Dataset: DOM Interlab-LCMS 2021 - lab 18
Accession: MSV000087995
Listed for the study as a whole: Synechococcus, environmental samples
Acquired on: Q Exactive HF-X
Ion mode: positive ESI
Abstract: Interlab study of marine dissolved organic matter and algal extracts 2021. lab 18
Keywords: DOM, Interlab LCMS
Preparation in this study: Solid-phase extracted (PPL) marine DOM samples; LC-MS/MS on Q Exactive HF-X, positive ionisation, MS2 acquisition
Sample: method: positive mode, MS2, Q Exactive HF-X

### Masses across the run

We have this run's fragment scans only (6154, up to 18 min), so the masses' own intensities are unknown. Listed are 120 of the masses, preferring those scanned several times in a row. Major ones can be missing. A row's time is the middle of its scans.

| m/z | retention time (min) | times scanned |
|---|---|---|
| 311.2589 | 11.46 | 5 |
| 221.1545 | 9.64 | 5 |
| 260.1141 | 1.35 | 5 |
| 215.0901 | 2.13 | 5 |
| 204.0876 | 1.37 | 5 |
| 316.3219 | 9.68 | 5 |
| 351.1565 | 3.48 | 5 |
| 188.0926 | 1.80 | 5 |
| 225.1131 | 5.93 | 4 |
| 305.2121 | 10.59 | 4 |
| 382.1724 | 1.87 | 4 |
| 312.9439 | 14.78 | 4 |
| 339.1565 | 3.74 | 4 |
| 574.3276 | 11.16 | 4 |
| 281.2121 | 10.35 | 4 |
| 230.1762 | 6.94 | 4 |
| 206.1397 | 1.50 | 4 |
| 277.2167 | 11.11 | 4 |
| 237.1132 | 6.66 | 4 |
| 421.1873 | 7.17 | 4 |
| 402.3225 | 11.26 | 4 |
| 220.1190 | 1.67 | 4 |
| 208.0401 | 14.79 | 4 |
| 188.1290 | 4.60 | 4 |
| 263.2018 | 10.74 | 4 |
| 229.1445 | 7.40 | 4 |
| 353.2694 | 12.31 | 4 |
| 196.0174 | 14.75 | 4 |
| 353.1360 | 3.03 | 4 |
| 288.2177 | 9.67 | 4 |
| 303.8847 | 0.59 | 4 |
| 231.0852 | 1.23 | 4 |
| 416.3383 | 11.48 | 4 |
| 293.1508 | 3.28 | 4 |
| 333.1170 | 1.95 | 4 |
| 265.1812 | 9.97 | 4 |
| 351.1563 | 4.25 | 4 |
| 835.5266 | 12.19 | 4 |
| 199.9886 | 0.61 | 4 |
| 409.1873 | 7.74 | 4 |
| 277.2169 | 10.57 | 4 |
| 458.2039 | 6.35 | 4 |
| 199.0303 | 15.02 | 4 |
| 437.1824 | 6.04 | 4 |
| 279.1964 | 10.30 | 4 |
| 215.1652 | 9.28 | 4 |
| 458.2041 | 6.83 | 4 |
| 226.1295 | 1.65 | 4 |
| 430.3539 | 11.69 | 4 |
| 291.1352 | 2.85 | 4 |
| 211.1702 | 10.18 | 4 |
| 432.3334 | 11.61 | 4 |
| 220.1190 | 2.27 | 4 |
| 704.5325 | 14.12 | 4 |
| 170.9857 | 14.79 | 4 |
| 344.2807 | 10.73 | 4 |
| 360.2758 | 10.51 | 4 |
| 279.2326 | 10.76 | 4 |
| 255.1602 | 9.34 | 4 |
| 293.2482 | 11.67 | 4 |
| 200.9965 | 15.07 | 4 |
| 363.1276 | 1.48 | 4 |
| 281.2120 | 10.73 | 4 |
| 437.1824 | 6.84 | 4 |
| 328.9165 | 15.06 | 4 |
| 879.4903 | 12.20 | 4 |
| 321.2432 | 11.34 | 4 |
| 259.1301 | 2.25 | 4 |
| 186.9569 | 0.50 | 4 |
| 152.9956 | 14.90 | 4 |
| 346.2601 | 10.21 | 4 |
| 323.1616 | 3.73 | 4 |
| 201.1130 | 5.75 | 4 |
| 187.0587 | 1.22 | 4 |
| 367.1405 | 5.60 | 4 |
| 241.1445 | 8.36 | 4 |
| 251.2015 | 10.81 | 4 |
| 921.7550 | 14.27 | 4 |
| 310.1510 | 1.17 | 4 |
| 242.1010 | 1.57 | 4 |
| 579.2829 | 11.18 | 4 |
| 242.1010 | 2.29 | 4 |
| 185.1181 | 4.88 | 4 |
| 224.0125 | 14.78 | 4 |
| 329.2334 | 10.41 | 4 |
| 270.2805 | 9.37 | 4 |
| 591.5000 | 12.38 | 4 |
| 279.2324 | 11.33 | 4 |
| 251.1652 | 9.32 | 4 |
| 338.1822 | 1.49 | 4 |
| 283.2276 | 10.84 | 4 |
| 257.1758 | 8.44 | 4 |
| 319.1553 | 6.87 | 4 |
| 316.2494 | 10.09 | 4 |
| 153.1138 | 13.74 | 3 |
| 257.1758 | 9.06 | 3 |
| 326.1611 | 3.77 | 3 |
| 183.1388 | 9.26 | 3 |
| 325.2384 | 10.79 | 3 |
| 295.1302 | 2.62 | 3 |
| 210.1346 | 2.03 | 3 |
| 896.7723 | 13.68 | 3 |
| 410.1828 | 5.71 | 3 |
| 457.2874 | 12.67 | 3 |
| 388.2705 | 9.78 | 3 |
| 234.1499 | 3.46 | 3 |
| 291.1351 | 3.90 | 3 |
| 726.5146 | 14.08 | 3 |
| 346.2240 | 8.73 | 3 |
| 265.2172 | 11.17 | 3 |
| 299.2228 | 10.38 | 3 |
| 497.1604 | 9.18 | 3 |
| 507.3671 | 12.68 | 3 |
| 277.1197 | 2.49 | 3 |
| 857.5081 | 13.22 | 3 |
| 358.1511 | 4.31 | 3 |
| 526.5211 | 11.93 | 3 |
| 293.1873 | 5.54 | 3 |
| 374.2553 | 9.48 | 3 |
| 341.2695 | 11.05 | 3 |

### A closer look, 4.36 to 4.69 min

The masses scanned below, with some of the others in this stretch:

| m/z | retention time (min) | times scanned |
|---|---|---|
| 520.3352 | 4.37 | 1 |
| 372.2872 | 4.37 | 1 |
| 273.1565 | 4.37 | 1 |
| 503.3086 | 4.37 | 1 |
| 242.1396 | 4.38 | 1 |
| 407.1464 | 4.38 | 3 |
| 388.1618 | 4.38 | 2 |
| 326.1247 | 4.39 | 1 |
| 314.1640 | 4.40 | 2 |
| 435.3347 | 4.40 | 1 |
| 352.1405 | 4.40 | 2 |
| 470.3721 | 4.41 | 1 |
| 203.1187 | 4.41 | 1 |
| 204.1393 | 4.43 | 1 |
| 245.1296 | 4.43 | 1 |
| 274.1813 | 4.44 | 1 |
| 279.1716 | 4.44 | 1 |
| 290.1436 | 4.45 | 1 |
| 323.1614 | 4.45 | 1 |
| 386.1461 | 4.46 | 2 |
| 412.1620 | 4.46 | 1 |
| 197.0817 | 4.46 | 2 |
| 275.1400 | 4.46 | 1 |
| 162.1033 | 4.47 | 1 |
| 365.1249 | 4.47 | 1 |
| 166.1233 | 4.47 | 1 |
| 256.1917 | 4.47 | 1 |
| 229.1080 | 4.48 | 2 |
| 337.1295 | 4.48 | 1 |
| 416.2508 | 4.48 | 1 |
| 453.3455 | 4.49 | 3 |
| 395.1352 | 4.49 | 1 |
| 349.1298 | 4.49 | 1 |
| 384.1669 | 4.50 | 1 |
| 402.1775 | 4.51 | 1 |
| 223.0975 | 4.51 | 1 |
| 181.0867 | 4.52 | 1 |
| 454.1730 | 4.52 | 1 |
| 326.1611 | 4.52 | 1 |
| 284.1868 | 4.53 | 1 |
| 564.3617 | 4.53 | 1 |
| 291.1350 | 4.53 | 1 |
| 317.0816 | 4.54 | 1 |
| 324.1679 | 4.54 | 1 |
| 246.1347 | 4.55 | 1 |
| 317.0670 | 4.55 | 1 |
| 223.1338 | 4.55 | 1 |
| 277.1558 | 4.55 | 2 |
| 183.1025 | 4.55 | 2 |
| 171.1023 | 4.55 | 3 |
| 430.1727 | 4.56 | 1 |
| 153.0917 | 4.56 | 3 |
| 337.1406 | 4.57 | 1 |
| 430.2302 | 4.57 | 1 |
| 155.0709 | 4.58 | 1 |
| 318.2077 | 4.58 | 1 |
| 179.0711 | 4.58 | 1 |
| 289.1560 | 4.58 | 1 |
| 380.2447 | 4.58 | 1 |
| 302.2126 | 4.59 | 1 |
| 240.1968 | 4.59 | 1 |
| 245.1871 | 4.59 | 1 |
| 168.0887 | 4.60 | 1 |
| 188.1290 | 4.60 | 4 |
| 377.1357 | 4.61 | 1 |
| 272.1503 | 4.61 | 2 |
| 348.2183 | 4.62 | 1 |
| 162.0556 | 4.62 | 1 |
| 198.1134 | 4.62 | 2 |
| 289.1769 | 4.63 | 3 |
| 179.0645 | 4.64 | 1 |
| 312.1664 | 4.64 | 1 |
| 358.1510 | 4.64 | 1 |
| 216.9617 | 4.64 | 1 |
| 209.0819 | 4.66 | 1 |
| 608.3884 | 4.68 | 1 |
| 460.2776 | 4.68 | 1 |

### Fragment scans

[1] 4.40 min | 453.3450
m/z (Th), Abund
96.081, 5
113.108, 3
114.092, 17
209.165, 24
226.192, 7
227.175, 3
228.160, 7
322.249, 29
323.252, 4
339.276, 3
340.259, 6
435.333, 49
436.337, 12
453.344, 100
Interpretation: Ion formula C24H45N4O4+; adduct and structure open.
Peaks: 96.081: C6H10N+; 113.108: C6H13N2+; 114.092: C6H12NO+; 209.165: C12H21N2O+; 226.192: C12H24N3O+; 227.175: C12H23N2O2+; 228.160: C12H22NO3+; 322.249: C18H32N3O2+; 339.276: C18H35N4O2+; 340.259: C18H34N3O3+; 435.333: C24H43N4O3+ loss of H2O; 453.344: C24H45N4O4+ (precursor)

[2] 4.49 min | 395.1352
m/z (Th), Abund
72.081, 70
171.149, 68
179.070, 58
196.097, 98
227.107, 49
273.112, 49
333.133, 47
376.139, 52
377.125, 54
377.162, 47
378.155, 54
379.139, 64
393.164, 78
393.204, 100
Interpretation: Tentative composition C19H23O9+.

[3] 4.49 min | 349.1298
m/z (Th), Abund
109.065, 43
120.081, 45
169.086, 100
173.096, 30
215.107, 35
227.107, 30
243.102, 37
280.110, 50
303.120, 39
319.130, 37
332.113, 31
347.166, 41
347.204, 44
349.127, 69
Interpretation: Mass differences fit C6H8O6 to 173.096. By mass alone: 120.081 C8H10N+, 109.065 C7H9O+. Possible markers: 120.081 (phenylalanine immonium). No formula scored well. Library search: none.

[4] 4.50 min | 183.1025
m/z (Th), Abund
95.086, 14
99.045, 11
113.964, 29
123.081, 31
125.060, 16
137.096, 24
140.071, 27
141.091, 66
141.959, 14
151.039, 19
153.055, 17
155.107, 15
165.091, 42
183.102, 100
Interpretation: Ion formula C10H15O3+; adduct and structure open.
Peaks: 95.086: C7H11+ loss of C3H4O3; 99.045: C5H7O2+ loss of C5H8O; 123.081: C8H11O+ loss of C2H4O2; 125.060: C7H9O2+ loss of C3H6O; 137.096: C9H13O+ loss of CH2O2; 141.091: C8H13O2+ loss of C2H2O; 153.055: C8H9O3+ loss of C2H6; 155.107: C9H15O2+ loss of CO; 165.091: C10H13O2+ loss of H2O; 183.102: C10H15O3+ (precursor)

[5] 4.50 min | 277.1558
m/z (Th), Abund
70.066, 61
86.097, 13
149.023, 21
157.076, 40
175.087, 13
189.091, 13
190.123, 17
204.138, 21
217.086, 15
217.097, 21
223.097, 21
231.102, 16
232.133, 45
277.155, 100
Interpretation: Tentative composition C15H21N2O3+.
Peaks: 70.066: C4H8N+; 86.097: C5H12N+; 149.023: C8H5O3+; 157.076: C10H9N2+; 175.087: C10H11N2O+; 189.091: C12H13O2+ loss of C3H8N2O; 190.123: C12H16NO+ loss of C3H5NO2; 204.138: C13H18NO+ loss of C2H3NO2; 217.086: C13H13O3+ loss of C2H8N2; 217.097: C12H13N2O2+ loss of C3H8O; 231.102: C14H15O3+ loss of CH6N2; 232.133: C14H18NO2+ loss of CH3NO; 277.155: C15H21N2O3+ (precursor)

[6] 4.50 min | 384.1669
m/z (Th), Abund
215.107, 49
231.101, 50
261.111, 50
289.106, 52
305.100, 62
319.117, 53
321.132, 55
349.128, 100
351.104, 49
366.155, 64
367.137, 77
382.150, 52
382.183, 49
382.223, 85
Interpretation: Tentative composition C18H26NO8+.
Peaks: 215.107: C14H15O2+; 231.101: C14H15O3+; 261.111: C15H17O4+; 289.106: C16H17O5+; 319.117: C17H19O6+; 349.128: C18H21O7+ loss of H2O + NH3; 366.155: C18H24NO7+ loss of H2O

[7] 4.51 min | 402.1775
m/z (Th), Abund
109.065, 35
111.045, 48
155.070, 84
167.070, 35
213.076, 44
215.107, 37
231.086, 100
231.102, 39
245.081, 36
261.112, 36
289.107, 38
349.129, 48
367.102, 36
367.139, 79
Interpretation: Ion formula C18H28NO9+; adduct and structure open.
Peaks: 109.065: C7H9O+; 111.045: C6H7O2+; 155.070: C8H11O3+; 167.070: C9H11O3+; 213.076: C10H13O5+; 215.107: C14H15O2+; 231.086: C10H15O6+; 261.112: C15H17O4+; 289.107: C16H17O5+; 349.129: C18H21O7+ loss of 2 H2O + NH3; 367.139: C18H23O8+ loss of H2O + NH3

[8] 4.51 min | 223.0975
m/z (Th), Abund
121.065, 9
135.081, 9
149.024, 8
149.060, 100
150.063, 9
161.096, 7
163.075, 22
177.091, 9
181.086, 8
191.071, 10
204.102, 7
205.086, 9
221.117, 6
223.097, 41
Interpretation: Ion formula C12H15O4+; adduct and structure open.
Peaks: 121.065: C8H9O+; 135.081: C9H11O+ loss of C3H4O3; 149.024: C8H5O3+ loss of C4H10O; 149.060: C9H9O2+ loss of C3H6O2; 161.096: C11H13O+ loss of CH2O3; 163.075: C10H11O2+ loss of C2H4O2; 177.091: C11H13O2+ loss of CH2O2; 181.086: C10H13O3+ loss of C2H2O; 191.071: C11H11O3+ loss of CH4O; 205.086: C12H13O3+ loss of H2O; 223.097: C12H15O4+ (precursor)

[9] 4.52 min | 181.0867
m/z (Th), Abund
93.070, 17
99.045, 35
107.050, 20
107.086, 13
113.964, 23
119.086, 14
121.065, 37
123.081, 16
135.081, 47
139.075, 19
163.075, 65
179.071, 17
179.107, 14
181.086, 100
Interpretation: Precursor ion composition C10H13O3+; no structure assigned.
Peaks: 93.070: C7H9+ loss of C3H4O3; 99.045: C5H7O2+ loss of C5H6O; 107.050: C7H7O+ loss of C3H6O2; 107.086: C8H11+ loss of C2H2O3; 119.086: C9H11+ loss of CH2O3; 121.065: C8H9O+ loss of C2H4O2; 123.081: C8H11O+ loss of C2H2O2; 135.081: C9H11O+ loss of CH2O2; 139.075: C8H11O2+ loss of C2H2O; 163.075: C10H11O2+ loss of H2O; 181.086: C10H13O3+ (precursor)

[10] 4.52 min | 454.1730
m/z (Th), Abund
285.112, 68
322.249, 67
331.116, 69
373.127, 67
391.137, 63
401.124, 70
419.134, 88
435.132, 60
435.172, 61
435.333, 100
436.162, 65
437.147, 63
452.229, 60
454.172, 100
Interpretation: Tentative composition C21H28NO10+.
Peaks: 285.112: C17H17O4+; 373.127: C20H21O7+; 401.124: C21H21O8+ loss of 2 H2O + NH3; 419.134: C21H23O9+ loss of H2O + NH3; 436.162: C21H26NO9+ loss of H2O; 437.147: C21H25O10+ loss of NH3; 454.172: C21H28NO10+ (precursor)

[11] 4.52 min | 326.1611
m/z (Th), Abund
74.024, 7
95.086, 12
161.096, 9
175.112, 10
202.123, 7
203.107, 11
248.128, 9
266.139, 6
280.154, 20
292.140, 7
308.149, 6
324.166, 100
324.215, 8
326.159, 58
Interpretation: Tentative composition C16H24NO6+. The call may need more than this one scan.

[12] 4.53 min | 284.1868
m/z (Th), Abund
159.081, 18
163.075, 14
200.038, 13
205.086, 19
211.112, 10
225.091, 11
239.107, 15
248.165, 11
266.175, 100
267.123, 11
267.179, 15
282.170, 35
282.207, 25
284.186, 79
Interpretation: Ion formula C15H26NO4+; adduct and structure open.

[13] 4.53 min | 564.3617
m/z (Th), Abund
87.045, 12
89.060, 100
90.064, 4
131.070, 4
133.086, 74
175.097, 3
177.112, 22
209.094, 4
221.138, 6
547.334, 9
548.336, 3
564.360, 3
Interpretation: Level 2: dodecaethylene glycol | C24H50O13 | [M+NH4]+ | OCCOCCOCCOCCOCCOCCOCCOCCOCCOCCOCCOCCO Stereochemistry is not determined.
Peaks: 87.045: C4H7O2+; 89.060: C4H9O2+ (*CCOCCO); 131.070: C6H11O3+; 133.086: C6H13O3+ (*CCOCCOCCO); 175.097: C8H15O4+; 177.112: C8H17O4+ (*CCOCCOCCOCCO); 221.138: C10H21O5+ (*CCOCCOCCOCCOCCO); 547.334: C24H51O13+ loss of NH3; 564.360: C24H54NO13+ (precursor)

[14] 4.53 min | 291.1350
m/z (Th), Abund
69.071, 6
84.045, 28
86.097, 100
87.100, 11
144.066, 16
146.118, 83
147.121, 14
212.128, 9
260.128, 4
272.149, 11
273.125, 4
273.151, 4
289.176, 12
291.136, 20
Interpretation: Ion formula C15H19N2O4+; adduct and structure open.
Peaks: 69.071: C5H9+; 84.045: C4H6NO+; 86.097: C5H12N+; 144.066: C6H10NO3+; 273.125: C15H17N2O3+ loss of H2O; 291.136: C15H19N2O4+ (precursor)

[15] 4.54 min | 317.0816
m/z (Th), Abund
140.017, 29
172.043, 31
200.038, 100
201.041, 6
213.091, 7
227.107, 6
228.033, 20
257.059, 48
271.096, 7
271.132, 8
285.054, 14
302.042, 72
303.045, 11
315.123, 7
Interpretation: Mass differences fit CH4O to 285.054, C2H4O2 to 257.059. No formula scored well. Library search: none.

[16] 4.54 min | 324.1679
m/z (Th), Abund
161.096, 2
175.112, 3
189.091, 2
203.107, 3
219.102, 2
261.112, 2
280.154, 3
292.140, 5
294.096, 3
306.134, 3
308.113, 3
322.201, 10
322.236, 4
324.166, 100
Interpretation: Mass differences fit CH4O to 292.140. No formula scored well. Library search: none.

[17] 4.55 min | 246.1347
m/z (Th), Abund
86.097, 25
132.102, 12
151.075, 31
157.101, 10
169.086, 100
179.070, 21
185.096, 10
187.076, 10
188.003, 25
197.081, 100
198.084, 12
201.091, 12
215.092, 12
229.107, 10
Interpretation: Ion formula C11H20NO5+; adduct and structure open.
Peaks: 151.075: C9H11O2+; 169.086: C9H13O3+ loss of C2H7NO2; 179.070: C10H11O3+; 197.081: C10H13O4+; 215.092: C10H15O5+ loss of CH5N; 229.107: C11H17O5+ loss of NH3

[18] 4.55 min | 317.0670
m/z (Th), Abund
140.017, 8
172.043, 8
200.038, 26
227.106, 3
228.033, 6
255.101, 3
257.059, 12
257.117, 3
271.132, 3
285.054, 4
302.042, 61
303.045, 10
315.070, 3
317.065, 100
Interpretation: Tentative composition C16H13O7+.

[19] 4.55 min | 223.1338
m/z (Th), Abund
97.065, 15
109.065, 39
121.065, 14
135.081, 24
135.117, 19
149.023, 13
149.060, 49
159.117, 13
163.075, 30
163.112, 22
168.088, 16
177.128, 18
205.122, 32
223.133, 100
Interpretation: Ion formula C13H19O3+; adduct and structure open.
Peaks: 97.065: C6H9O+; 109.065: C7H9O+; 121.065: C8H9O+; 135.081: C9H11O+ loss of C4H8O2; 135.117: C10H15+ loss of C3H4O3; 149.060: C9H9O2+ loss of C4H10O; 159.117: C12H15+ loss of CH2O2 + H2O; 163.075: C10H11O2+ loss of C3H8O; 163.112: C11H15O+ loss of C2H4O2; 177.128: C12H17O+ loss of CH2O2; 205.122: C13H17O2+ loss of H2O; 223.133: C13H19O3+ (precursor)

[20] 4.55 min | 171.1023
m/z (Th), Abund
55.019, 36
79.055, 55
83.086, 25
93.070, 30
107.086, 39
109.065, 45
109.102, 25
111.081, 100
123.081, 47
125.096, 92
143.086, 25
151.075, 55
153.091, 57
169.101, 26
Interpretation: Ion formula C9H15O3+; adduct and structure open.
Peaks: 55.019: C3H3O+; 79.055: C6H7+ loss of C3H8O3; 83.086: C6H11+ loss of C3H4O3; 93.070: C7H9+ loss of C2H6O3; 107.086: C8H11+ loss of CH2O2 + H2O; 109.065: C7H9O+ loss of C2H6O2; 109.102: C8H13+ loss of CH2O3; 111.081: C7H11O+ loss of C2H4O2; 123.081: C8H11O+ loss of CH4O2; 125.096: C8H13O+ loss of CH2O2; 153.091: C9H13O2+ loss of H2O

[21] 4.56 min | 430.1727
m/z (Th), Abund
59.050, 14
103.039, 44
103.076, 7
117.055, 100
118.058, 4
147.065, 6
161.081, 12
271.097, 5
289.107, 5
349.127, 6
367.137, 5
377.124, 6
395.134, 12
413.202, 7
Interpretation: Ion formula C19H28NO10+; adduct and structure open.
Peaks: 59.050: C3H7O+; 103.039: C4H7O3+; 103.076: C5H11O2+; 117.055: C5H9O3+; 147.065: C6H11O4+; 161.081: C7H13O4+; 271.097: C16H15O4+; 289.107: C16H17O5+; 377.124: C19H21O8+ loss of 2 H2O + NH3; 395.134: C19H23O9+ loss of H2O + NH3

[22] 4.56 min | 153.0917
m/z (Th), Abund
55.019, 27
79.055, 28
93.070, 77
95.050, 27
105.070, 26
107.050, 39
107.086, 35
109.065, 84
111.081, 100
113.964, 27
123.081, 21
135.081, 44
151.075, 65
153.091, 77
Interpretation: Ion formula C9H13O2+; adduct and structure open.
Peaks: 55.019: C3H3O+ loss of C6H10O; 79.055: C6H7+ loss of C3H6O2; 93.070: C7H9+ loss of C2H4O2; 95.050: C6H7O+ loss of C3H6O; 105.070: C8H9+ loss of CH4O2; 107.050: C7H7O+ loss of C2H6O; 107.086: C8H11+ loss of CH2O2; 109.065: C7H9O+ loss of C2H4O; 111.081: C7H11O+ loss of C2H2O; 123.081: C8H11O+ loss of CH2O; 135.081: C9H11O+ loss of H2O; 153.091: C9H13O2+ (precursor)

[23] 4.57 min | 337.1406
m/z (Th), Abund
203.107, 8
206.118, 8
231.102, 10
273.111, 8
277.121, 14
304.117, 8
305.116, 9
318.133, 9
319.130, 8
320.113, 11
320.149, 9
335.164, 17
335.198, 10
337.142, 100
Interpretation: Tentative composition C16H21N2O6+. This scan alone may not settle the call.
Peaks: 203.107: C13H15O2+; 206.118: C12H16NO2+; 231.102: C14H15O3+; 319.130: C16H19N2O5+ loss of H2O; 320.113: C16H18NO6+ loss of NH3; 337.142: C16H21N2O6+ (precursor)

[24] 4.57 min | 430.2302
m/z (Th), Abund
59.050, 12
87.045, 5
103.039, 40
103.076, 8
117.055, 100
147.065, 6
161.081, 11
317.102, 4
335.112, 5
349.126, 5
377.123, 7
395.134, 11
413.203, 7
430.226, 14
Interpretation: [M+NH4]+ of C17H32O11; best candidate, uncertain: COC(=O)COCCOCCOCCOCCOCCOCCOCC(=O)O.
Peaks: 59.050: C3H7O+; 87.045: C4H7O2+; 103.039: C4H7O3+; 103.076: C5H11O2+; 117.055: C5H9O3+; 147.065: C6H11O4+; 161.081: C7H13O4+; 413.203: C17H33O11+ loss of NH3; 430.226: C17H36NO11+ (precursor)
Possible structures for C17H32O11 [M+NH4]+ (probability): COC(=O)COCCOCCOCCOCCOCCOCCOCC(=O)O 0.52; other 0.48

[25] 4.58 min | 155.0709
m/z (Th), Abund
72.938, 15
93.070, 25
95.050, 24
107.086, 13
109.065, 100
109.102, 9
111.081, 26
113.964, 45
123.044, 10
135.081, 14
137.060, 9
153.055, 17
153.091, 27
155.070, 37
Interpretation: Ion C8H11O3+, likely [M+H]+ of C8H10O3; structure open.
Peaks: 93.070: C7H9+ loss of CH2O3; 95.050: C6H7O+ loss of C2H4O2; 109.065: C7H9O+ loss of CH2O2; 111.081: C7H11O+ loss of CO2; 123.044: C7H7O2+ loss of CH4O; 137.060: C8H9O2+ loss of H2O; 155.070: C8H11O3+ (precursor)

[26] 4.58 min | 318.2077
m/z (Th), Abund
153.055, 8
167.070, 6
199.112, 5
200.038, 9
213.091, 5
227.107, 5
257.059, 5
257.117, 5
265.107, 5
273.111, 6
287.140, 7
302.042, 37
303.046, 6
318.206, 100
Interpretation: Ion C19H28NO3+, likely [M+NH4]+ of C19H24O3; structure open.

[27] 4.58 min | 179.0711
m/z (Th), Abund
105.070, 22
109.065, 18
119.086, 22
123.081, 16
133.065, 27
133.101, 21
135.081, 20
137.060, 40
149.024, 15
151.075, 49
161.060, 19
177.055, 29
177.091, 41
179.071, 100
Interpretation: Mass differences fit CO to 151.075, C2H2O to 137.060, CH2O2 to 133.065, C2H2O3 to 105.070. By mass alone: 119.086 C9H11+, 109.065 C7H9O+, 105.070 C8H9+. No formula scored well. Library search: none.

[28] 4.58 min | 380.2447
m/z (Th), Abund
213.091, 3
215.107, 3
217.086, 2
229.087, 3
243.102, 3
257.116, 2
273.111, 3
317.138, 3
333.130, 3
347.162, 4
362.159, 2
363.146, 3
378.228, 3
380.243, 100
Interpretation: Tentative composition C21H34NO5+.

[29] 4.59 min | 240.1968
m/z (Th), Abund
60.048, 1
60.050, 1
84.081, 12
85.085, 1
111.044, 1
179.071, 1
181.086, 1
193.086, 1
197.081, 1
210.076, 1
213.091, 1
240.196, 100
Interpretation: Tentative composition C14H26NO2+.
Peaks: 84.081: C5H10N+; 111.044: C6H7O2+; 240.196: C14H26NO2+ (precursor)

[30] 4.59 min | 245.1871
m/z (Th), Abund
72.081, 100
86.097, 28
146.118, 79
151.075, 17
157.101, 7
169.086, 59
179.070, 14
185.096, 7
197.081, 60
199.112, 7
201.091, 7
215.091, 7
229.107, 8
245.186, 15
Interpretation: Ion C12H25N2O3+, likely [M+H]+ of C12H24N2O3; structure open. Likely class: Carboxylic acids and derivatives. This scan alone may not settle the call.
Peaks: 72.081: C4H10N+; 86.097: C5H12N+; 146.118: C7H16NO2+ loss of C5H9NO; 245.186: C12H25N2O3+ (precursor)

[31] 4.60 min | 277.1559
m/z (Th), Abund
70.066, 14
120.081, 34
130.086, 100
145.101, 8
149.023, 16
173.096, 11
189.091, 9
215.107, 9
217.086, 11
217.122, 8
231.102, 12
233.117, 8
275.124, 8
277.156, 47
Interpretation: Ion C15H21N2O3+, likely [M+H]+ of C15H20N2O3; structure open.
Peaks: 70.066: C4H8N+; 120.081: C8H10N+; 130.086: C6H12NO2+; 145.101: C11H13+; 149.023: C8H5O3+; 173.096: C12H13O+; 189.091: C12H13O2+ loss of C3H8N2O; 215.107: C14H15O2+ loss of CH6N2O; 217.086: C13H13O3+ loss of C2H8N2; 217.122: C14H17O2+ loss of CH4N2O; 231.102: C14H15O3+ loss of CH6N2; 233.117: C14H17O3+ loss of CH4N2; 277.156: C15H21N2O3+ (precursor)

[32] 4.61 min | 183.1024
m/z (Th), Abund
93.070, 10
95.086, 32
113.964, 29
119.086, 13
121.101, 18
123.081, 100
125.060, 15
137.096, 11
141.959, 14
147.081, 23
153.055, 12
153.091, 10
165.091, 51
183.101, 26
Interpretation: Ion formula C10H15O3+; adduct and structure open.
Peaks: 93.070: C7H9+ loss of C3H6O3; 95.086: C7H11+ loss of C3H4O3; 119.086: C9H11+ loss of CH2O2 + H2O; 123.081: C8H11O+ loss of C2H4O2; 125.060: C7H9O2+ loss of C3H6O; 137.096: C9H13O+ loss of CH2O2; 147.081: C10H11O+ loss of 2 H2O; 153.055: C8H9O3+ loss of C2H6; 153.091: C9H13O2+ loss of CH2O; 165.091: C10H13O2+ loss of H2O; 183.101: C10H15O3+ (precursor)

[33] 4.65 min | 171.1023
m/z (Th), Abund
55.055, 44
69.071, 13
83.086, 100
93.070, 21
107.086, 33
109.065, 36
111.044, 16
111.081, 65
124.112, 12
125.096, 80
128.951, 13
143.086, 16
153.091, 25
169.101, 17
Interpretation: Ion formula C9H15O3+; adduct and structure open.
Peaks: 55.055: C4H7+; 69.071: C5H9+; 83.086: C6H11+ loss of C3H4O3; 93.070: C7H9+ loss of C2H6O3; 107.086: C8H11+ loss of CH2O2 + H2O; 109.065: C7H9O+ loss of C2H6O2; 111.044: C6H7O2+ loss of C3H8O; 111.081: C7H11O+ loss of C2H4O2; 125.096: C8H13O+ loss of CH2O2; 153.091: C9H13O2+ loss of H2O

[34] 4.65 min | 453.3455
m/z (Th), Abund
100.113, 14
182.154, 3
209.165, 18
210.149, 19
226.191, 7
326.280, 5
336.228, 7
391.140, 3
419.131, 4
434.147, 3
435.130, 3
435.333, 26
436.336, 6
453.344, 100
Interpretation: Ion formula C24H45N4O4+; adduct and structure open.
Peaks: 100.113: C6H14N+; 182.154: C11H20NO+; 209.165: C12H21N2O+; 210.149: C12H20NO2+; 226.191: C12H24N3O+; 326.280: C18H36N3O2+; 336.228: C18H30N3O3+; 435.333: C24H43N4O3+ loss of H2O; 453.344: C24H45N4O4+ (precursor)

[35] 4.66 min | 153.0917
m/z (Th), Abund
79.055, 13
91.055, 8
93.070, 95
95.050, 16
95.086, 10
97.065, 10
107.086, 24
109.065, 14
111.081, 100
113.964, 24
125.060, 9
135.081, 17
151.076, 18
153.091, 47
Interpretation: Ion formula C9H13O2+; adduct and structure open.
Peaks: 79.055: C6H7+ loss of C3H6O2; 91.055: C7H7+ loss of C2H6O2; 93.070: C7H9+ loss of C2H4O2; 95.050: C6H7O+ loss of C3H6O; 95.086: C7H11+ loss of C2H2O2; 97.065: C6H9O+ loss of C3H4O; 107.086: C8H11+ loss of CH2O2; 109.065: C7H9O+ loss of C2H4O; 111.081: C7H11O+ loss of C2H2O; 125.060: C7H9O2+ loss of C2H4; 135.081: C9H11O+ loss of H2O; 153.091: C9H13O2+ (precursor)

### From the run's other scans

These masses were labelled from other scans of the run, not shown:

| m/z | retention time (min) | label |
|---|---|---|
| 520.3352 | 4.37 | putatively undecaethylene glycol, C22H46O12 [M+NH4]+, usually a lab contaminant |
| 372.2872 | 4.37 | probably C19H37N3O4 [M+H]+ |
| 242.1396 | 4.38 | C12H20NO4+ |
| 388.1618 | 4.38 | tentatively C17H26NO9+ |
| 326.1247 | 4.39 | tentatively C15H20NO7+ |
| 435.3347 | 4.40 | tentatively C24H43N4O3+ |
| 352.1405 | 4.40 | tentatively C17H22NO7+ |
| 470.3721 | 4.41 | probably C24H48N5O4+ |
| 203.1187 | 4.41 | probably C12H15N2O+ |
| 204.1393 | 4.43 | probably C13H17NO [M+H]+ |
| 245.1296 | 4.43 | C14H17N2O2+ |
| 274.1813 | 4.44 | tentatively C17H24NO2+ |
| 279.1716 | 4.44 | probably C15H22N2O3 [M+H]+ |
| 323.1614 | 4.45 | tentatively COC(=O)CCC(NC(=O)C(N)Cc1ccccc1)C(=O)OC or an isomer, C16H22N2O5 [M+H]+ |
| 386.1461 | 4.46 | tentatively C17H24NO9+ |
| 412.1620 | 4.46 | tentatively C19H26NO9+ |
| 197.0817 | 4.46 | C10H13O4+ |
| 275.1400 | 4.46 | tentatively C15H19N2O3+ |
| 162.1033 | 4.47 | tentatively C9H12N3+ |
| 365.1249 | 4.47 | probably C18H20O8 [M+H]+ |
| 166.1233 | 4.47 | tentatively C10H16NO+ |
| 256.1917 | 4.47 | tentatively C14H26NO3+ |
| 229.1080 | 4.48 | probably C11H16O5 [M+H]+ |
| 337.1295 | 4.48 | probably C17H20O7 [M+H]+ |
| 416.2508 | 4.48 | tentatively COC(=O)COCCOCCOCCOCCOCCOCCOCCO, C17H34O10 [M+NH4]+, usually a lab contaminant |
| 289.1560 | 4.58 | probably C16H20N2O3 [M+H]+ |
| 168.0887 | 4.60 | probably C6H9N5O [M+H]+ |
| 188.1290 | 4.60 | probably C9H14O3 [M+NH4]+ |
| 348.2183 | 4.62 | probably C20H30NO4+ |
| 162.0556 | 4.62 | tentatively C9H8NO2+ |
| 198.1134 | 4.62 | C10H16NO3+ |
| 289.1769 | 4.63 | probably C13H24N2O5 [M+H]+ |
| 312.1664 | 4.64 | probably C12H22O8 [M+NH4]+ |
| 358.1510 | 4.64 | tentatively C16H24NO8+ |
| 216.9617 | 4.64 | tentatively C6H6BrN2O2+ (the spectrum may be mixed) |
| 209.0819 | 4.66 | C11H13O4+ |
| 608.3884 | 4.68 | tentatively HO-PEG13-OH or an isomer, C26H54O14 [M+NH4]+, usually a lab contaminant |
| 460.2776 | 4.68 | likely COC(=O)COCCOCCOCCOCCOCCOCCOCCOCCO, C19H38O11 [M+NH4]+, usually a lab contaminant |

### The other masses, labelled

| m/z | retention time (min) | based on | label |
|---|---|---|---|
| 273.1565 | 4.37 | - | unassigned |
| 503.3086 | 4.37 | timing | probably [M+H]+ of the molecule that gives 520.3352 (putatively undecaethylene glycol), usually a lab contaminant |
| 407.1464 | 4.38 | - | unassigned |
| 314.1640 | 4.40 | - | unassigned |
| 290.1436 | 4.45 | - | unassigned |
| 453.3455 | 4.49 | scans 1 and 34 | C24H45N4O4+ |
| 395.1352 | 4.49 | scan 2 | tentatively C19H23O9+ |
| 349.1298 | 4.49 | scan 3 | unassigned |
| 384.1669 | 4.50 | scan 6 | tentatively C18H26NO8+ |
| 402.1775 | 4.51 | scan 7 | C18H28NO9+ |
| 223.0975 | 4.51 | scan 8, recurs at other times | C12H15O4+ (perhaps background, or a peak's tail) |
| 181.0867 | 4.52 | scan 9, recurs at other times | C10H13O3+ (perhaps background, or a peak's tail) |
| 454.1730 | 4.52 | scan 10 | tentatively C21H28NO10+ |
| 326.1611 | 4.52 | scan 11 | tentatively C16H24NO6+ |
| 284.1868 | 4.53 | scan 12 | probably C15H26NO4+ |
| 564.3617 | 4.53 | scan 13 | putatively dodecaethylene glycol, C24H50O13 [M+NH4]+, usually a lab contaminant |
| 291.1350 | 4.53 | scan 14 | C15H19N2O4+ |
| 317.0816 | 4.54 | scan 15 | unassigned |
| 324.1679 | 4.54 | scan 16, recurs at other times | unassigned (perhaps background, or a peak's tail) |
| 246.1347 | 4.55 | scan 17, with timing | probably [M+NH4]+ of the molecule that gives 229.1080 (C11H16O5) |
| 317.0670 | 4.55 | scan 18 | tentatively C16H13O7+ |
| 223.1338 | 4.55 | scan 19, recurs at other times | C13H19O3+ (perhaps background, or a peak's tail) |
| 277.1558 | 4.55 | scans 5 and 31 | probably C15H20N2O3 [M+H]+ |
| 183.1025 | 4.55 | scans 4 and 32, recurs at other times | C10H15O3+ (perhaps background, or a peak's tail) |
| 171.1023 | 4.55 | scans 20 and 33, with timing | probably [M+H]+ of the molecule that gives 188.1290 (C9H14O3) |
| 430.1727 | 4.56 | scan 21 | C19H28NO10+ |
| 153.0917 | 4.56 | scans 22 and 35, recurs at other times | C9H13O2+ (perhaps background, or a peak's tail) |
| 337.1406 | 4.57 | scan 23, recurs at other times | tentatively C16H21N2O6+ (perhaps background, or a peak's tail) |
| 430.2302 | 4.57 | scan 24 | tentatively COC(=O)COCCOCCOCCOCCOCCOCCOCC(=O)O, C17H32O11 [M+NH4]+, usually a lab contaminant |
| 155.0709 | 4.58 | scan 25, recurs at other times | probably C8H10O3 [M+H]+ (perhaps background, or a peak's tail) |
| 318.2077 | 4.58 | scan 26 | probably C19H24O3 [M+NH4]+ |
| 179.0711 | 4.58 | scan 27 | unassigned |
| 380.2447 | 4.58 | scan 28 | tentatively C21H34NO5+ |
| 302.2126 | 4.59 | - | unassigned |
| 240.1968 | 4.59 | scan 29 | tentatively C14H26NO2+ |
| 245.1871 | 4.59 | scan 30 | probably C12H24N2O3 [M+H]+ |
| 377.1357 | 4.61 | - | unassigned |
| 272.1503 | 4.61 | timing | probably [M+H-NH3]+ of the molecule that gives 289.1769 (C13H24N2O5) |
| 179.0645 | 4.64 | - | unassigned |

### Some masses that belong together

- At 4.37 min, 2 masses probably come from one molecule, putatively undecaethylene glycol (C22H46O12), usually a lab contaminant: 520.3352 [M+NH4]+ and 503.3086 [M+H]+.
- At 4.48 min, 2 masses probably come from one molecule, C11H16O5: 229.1080 [M+H]+ and 246.1347 [M+NH4]+.
- At 4.60 min, 2 masses probably come from one molecule, C9H14O3: 188.1290 [M+NH4]+ and 171.1023 [M+H]+.
- At 4.63 min, 2 masses probably come from one molecule, C13H24N2O5: 289.1769 [M+H]+ and 272.1503 [M+H-NH3]+.